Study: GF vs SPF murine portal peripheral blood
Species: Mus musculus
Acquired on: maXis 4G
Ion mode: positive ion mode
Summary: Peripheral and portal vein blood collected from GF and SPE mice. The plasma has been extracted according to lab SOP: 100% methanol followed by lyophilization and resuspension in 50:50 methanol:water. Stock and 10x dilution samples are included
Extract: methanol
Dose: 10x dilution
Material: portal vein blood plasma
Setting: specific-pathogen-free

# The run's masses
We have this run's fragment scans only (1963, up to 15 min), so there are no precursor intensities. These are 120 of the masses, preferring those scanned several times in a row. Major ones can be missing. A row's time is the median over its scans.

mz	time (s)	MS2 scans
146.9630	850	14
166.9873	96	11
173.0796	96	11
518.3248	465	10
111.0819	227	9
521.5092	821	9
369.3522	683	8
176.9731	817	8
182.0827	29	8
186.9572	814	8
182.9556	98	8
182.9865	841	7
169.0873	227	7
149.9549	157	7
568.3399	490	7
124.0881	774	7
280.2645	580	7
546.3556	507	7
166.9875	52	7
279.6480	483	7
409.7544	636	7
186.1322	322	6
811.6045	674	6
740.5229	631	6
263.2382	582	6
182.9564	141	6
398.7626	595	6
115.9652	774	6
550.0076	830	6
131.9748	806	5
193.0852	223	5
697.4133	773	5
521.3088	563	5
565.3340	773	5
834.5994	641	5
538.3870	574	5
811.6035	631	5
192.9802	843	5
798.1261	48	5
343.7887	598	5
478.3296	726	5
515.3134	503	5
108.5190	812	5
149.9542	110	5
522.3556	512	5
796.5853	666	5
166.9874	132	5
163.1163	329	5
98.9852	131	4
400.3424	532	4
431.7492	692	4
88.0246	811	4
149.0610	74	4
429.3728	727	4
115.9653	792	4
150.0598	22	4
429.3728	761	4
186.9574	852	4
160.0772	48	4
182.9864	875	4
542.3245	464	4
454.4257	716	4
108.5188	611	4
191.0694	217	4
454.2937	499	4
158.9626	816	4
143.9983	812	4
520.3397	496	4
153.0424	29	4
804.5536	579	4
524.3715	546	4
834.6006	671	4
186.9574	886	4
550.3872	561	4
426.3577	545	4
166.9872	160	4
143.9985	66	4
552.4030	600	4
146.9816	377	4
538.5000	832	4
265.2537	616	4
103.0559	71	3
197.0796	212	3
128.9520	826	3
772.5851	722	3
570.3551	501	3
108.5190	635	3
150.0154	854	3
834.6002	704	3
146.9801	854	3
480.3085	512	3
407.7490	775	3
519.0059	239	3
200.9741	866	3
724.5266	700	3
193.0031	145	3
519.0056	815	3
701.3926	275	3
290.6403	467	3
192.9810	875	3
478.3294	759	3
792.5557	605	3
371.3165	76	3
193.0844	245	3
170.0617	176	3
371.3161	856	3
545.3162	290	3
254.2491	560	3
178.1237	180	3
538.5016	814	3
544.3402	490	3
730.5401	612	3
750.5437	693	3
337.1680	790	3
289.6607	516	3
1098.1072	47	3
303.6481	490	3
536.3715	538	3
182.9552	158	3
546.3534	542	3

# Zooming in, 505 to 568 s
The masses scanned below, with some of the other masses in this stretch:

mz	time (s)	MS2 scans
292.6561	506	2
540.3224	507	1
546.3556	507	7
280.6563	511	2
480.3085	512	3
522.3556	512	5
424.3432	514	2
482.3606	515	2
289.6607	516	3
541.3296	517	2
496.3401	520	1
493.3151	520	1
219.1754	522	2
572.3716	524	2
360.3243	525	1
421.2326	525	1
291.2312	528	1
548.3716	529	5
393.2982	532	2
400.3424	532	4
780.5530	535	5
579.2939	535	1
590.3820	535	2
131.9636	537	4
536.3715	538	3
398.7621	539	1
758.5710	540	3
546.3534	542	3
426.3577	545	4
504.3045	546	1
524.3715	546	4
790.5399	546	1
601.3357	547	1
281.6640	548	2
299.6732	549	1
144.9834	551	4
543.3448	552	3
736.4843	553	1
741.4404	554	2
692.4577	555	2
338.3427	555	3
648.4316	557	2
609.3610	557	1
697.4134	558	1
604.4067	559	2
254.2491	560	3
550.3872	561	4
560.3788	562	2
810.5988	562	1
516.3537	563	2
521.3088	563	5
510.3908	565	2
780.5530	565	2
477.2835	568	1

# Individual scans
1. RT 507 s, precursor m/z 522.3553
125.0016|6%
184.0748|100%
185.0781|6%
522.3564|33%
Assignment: Ion formula C26H53NO7P+; adduct and structure open.
Peaks: 522.3564 C26H53NO7P+ (precursor); 184.0748 C5H15NO4P+; 125.0016 C2H6O4P+

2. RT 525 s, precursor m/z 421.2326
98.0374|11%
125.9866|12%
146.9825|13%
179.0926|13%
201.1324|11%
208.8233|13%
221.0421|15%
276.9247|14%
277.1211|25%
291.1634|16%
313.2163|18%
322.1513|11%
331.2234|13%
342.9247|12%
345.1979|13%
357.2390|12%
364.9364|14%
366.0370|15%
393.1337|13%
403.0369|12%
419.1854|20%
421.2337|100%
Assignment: Ion formula probably C18H39NaO7P+. This scan alone may not settle the call.

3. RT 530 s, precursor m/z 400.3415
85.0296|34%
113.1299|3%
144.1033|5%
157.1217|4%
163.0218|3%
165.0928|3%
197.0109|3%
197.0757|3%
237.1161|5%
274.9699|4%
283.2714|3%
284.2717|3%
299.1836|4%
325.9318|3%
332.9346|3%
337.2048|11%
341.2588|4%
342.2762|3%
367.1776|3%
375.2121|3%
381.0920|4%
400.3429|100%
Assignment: Ion formula probably C23H46NO4+.
Peaks: 400.3429 C23H46NO4+ (precursor); 165.0928 C10H13O2+; 144.1033 C7H14NO2+; 85.0296 C4H5O2+

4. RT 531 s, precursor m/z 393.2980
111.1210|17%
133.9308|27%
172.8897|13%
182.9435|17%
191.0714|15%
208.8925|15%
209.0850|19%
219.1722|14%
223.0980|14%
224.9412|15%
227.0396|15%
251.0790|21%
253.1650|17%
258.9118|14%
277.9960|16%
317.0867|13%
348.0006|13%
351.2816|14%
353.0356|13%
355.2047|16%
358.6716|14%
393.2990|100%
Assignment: Ion formula C22H42NaO4+; adduct and structure open. This ion alone may not settle the call. Much of the strong signal is not assigned to this ion.

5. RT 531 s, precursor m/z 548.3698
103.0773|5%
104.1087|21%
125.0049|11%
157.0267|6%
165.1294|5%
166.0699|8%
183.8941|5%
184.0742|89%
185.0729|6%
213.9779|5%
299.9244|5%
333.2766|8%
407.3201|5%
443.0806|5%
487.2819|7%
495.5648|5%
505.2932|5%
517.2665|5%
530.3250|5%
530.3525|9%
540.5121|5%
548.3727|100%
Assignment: Level 3: LPC 20:2 | C28H54NO7P | [M+H]+.
Peaks: 548.3727 C28H55NO7P+ (precursor); 407.3201 C25H43O4+; 184.0742 C5H15NO4P+; 165.1294 C11H17O+; 157.0267 C3H10O5P+; 104.1087 C5H14NO+

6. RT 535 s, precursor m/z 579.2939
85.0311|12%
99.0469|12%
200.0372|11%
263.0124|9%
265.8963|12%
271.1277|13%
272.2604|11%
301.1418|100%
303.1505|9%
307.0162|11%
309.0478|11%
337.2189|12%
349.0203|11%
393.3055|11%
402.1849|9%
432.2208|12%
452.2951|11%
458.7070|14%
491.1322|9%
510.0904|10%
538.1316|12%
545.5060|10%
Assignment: Ion formula probably C32H44NaO8+. Much of the strong signal is not assigned to this ion.

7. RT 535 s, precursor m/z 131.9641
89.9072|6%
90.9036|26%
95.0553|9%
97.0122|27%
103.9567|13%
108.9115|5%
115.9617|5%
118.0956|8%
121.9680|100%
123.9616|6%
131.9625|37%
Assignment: Reads as inorganic or metal-containing ion.

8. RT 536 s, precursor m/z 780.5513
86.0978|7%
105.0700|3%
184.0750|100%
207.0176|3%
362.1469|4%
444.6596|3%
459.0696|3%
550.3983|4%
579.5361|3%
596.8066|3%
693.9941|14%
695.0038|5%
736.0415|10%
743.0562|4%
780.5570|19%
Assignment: Ion formula C42H80NNaO8P+; adduct and structure open. Class: Glycerophospholipids. This ion alone may not settle the call.
Peaks: 780.5570 C42H80NNaO8P+ (precursor); 86.0978 C5H12N+

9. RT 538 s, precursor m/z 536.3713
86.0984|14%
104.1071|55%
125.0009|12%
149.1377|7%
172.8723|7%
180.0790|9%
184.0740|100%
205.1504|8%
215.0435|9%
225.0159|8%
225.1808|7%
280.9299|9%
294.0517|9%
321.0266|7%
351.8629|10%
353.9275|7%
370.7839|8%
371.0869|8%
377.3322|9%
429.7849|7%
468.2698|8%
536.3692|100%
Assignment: Lipid: LPC 19:1 (C27H54NO7P, [M+H]+). Double-bond position and branching are not determined.
Peaks: 536.3692 C27H55NO7P+ (precursor); 184.0740 C5H15NO4P+; 180.0790 C6H15NO3P+; 125.0009 C2H6O4P+; 104.1071 C5H14NO+

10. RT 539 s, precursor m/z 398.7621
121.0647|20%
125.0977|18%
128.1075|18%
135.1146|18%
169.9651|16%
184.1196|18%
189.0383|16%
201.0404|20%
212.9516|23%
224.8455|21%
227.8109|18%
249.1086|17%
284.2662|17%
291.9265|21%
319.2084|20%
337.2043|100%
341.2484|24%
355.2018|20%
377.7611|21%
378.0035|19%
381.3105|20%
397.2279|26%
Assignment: Unassigned.

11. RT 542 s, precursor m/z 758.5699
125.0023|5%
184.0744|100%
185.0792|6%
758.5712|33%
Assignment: phosphatidylcholine; PC 34:2; C42H80NO8P; [M+H]+. Only the total of carbons and double bonds is known.
Peaks: 758.5712 C42H81NO8P+ (precursor); 184.0744 C5H15NO4P+

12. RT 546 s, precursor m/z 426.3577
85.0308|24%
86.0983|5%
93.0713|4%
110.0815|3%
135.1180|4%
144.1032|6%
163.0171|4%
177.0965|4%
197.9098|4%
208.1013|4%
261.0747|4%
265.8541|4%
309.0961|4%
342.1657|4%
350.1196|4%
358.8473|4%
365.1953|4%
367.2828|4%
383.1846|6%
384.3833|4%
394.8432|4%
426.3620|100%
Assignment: Ion formula probably C25H48NO4+.

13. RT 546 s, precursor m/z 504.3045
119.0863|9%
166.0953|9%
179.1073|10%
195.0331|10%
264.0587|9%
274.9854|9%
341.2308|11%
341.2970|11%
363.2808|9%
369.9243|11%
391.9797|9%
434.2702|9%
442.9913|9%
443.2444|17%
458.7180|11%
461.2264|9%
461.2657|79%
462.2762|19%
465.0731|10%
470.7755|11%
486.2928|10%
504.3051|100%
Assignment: Candidate ion formulas, none certain: C23H48NNaO7P+ 0.18; C25H43N3NaO6+ 0.10.

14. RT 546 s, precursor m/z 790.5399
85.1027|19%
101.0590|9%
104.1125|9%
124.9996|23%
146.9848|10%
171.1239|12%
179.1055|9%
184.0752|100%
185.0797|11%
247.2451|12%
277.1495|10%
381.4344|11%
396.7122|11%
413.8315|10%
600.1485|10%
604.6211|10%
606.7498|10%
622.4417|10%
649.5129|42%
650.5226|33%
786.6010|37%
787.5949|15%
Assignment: Ion formula probably C45H77NO8P+.
Peaks: 247.2451 C18H31+; 184.0752 C5H15NO4P+; 146.9848 C4H4O4P+; 85.1027 C6H13+

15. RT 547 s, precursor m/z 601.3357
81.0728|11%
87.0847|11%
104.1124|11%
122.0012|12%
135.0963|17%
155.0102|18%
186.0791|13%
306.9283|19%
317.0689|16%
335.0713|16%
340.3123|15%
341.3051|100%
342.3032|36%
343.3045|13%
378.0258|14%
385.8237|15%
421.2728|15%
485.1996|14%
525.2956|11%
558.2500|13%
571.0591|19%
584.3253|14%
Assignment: Ion formula probably C27H54O12P+. This scan alone may not settle the call.

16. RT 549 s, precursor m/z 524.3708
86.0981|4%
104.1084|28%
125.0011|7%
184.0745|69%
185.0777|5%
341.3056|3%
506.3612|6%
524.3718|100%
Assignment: [M+H]+ of LPC 18:0, C26H54NO7P (rule-based lipid annotation).
Peaks: 524.3718 C26H55NO7P+ (precursor); 184.0745 C5H15NO4P+; 125.0011 C2H6O4P+; 104.1084 C5H14NO+

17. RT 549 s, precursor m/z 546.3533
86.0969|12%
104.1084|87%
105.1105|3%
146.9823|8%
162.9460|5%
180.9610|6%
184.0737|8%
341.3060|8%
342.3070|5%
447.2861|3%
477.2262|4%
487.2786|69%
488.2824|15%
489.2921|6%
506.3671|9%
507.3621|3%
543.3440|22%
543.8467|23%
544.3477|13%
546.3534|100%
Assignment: Appears at about the same time as scan 16, and the two masses fit one molecule, C26H54NO7P, as [M+H]+ there and [M+Na]+ here. Going by this scan only: Unassigned.

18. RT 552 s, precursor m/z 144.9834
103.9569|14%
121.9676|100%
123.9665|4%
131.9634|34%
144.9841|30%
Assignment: Ion formula probably C5H2N2NaS+. This spectrum alone may not be enough to confirm it. Much of the strong signal is not assigned to this ion.

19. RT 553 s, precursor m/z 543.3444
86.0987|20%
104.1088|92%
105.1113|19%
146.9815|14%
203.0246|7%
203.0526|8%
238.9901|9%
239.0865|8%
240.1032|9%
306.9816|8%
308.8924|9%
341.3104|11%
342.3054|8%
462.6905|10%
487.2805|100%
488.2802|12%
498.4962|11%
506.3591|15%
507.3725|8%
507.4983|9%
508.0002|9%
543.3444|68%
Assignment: Not annotated.

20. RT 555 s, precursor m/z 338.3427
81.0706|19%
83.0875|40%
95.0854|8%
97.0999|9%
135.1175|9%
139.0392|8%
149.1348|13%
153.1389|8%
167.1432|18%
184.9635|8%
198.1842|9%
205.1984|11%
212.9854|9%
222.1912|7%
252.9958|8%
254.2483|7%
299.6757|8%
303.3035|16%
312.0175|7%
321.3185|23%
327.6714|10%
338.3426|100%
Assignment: Ion formula probably C22H44NO+.

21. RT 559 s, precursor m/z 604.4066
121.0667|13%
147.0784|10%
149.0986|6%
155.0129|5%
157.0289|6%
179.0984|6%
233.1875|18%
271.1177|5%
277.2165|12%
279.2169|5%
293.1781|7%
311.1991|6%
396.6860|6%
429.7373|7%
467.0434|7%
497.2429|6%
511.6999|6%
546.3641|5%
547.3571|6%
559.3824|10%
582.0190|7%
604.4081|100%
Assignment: No confident match or formula.

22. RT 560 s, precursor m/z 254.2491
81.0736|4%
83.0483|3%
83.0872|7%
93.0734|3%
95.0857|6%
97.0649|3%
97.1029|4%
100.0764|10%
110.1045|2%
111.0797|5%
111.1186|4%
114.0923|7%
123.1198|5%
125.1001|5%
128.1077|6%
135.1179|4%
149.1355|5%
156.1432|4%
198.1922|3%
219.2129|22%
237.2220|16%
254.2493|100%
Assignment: A weak lead: FA 16:1 amide, C16H31NO, [M+H]+.
Peaks: 254.2493 C16H32NO+ (precursor); 219.2129 C16H27+; 135.1179 C10H15+; 128.1077 C7H14NO+; 114.0923 C6H12NO+; 111.1186 C8H15+; 100.0764 C5H10NO+; 97.1029 C7H13+; 97.0649 C6H9O+; 95.0857 C7H11+

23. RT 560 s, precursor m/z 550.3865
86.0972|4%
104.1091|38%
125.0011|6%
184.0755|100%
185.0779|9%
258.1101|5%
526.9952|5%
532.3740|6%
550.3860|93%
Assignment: [M+H]+ of LPC 20:1, C28H56NO7P (rule-based lipid annotation). Double-bond position and branching are not determined.
Peaks: 550.3860 C28H57NO7P+ (precursor); 184.0755 C5H15NO4P+; 125.0011 C2H6O4P+

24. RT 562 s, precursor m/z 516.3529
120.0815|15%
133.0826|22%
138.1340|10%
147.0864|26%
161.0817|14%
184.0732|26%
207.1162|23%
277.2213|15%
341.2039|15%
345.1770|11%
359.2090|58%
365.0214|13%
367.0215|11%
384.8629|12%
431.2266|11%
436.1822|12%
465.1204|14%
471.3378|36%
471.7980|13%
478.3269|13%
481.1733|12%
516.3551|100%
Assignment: Unassigned.

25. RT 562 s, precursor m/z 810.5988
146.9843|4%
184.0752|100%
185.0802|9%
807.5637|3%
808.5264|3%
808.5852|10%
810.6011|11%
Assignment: [M+H]+ of PC 38:4, C46H84NO8P. This scan alone may not settle the call.
Peaks: 810.6011 C46H85NO8P+ (precursor); 184.0752 C5H15NO4P+

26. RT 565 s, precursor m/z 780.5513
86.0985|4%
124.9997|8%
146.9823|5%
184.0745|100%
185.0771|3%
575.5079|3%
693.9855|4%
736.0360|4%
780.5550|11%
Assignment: Ion C44H79NO8P+, likely [M+H]+ of C44H78NO8P; structure open. Class: Glycerophospholipids. This scan alone may not settle the call.
Peaks: 780.5550 C44H79NO8P+ (precursor); 184.0745 C5H15NO4P+

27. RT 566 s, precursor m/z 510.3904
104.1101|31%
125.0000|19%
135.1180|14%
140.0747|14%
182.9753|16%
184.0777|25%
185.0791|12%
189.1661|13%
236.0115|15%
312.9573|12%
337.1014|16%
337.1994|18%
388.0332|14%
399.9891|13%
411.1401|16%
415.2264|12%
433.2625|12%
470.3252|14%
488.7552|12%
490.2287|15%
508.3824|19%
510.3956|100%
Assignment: Ion formula probably C26H57NO6P+. This scan alone may not settle the call. Much of the strong signal is not assigned to this ion.

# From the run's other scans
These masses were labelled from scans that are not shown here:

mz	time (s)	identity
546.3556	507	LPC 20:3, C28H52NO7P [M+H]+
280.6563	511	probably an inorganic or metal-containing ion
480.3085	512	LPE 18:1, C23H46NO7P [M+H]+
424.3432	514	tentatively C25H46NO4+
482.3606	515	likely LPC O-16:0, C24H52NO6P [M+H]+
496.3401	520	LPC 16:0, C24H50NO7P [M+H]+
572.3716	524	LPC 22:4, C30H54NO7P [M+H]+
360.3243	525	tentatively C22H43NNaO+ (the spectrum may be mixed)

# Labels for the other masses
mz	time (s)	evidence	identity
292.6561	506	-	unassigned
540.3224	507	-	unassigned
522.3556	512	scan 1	C26H53NO7P+
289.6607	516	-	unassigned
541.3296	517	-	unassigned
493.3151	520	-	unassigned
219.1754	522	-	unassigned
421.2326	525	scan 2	tentatively C18H39NaO7P+
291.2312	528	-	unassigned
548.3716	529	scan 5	LPC 20:2, C28H54NO7P [M+H]+
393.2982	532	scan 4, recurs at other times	probably C22H42NaO4+ (the spectrum may be mixed) (perhaps background, or a peak's tail)
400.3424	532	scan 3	tentatively C23H46NO4+
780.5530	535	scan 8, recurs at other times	probably C42H80NNaO8P+ (perhaps background, or a peak's tail)
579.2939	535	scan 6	tentatively C32H44NaO8+ (the spectrum may be mixed)
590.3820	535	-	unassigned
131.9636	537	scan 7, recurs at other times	probably an inorganic or metal-containing ion (perhaps background, or a peak's tail)
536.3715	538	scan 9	LPC 19:1, C27H54NO7P [M+H]+
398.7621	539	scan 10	unassigned
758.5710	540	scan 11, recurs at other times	PC 34:2, C42H80NO8P [M+H]+ (perhaps background, or a peak's tail)
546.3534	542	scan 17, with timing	probably [M+Na]+ of the molecule that gives 524.3715 (LPC 18:0)
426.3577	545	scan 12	tentatively C25H48NO4+
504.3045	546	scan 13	unassigned
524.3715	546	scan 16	LPC 18:0, C26H54NO7P [M+H]+
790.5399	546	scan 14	tentatively C45H77NO8P+
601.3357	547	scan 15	tentatively C27H54O12P+
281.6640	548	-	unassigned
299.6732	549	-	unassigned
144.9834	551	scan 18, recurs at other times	tentatively C5H2N2NaS+ (the spectrum may be mixed) (perhaps background, or a peak's tail)
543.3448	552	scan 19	unassigned
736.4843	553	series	likely a PEG-type polymer or detergent, one of a series with steps of C2H4O
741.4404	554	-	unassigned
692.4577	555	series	likely a PEG-type polymer or detergent, one of a series with steps of C2H4O
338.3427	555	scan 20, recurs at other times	tentatively C22H44NO+ (perhaps background, or a peak's tail)
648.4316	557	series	likely a PEG-type polymer or detergent, one of a series with steps of C2H4O
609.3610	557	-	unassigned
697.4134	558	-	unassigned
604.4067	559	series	likely a PEG-type polymer or detergent, one of a series with steps of C2H4O
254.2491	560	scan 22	tentatively FA 16:1 amide, C16H31NO [M+H]+
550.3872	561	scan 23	LPC 20:1, C28H56NO7P [M+H]+
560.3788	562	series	likely a PEG-type polymer or detergent, one of a series with steps of C2H4O
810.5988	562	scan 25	likely PC 38:4, C46H84NO8P [M+H]+
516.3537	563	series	likely a PEG-type polymer or detergent, one of a series with steps of C2H4O
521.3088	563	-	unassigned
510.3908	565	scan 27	tentatively C26H57NO6P+ (the spectrum may be mixed)
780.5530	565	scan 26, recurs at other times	probably C44H78NO8P [M+H]+ (perhaps background, or a peak's tail)
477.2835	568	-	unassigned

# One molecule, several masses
- At 546 s, 2 masses probably come from one molecule, LPC 18:0 (C26H54NO7P): 524.3715 [M+H]+ and 546.3534 [M+Na]+.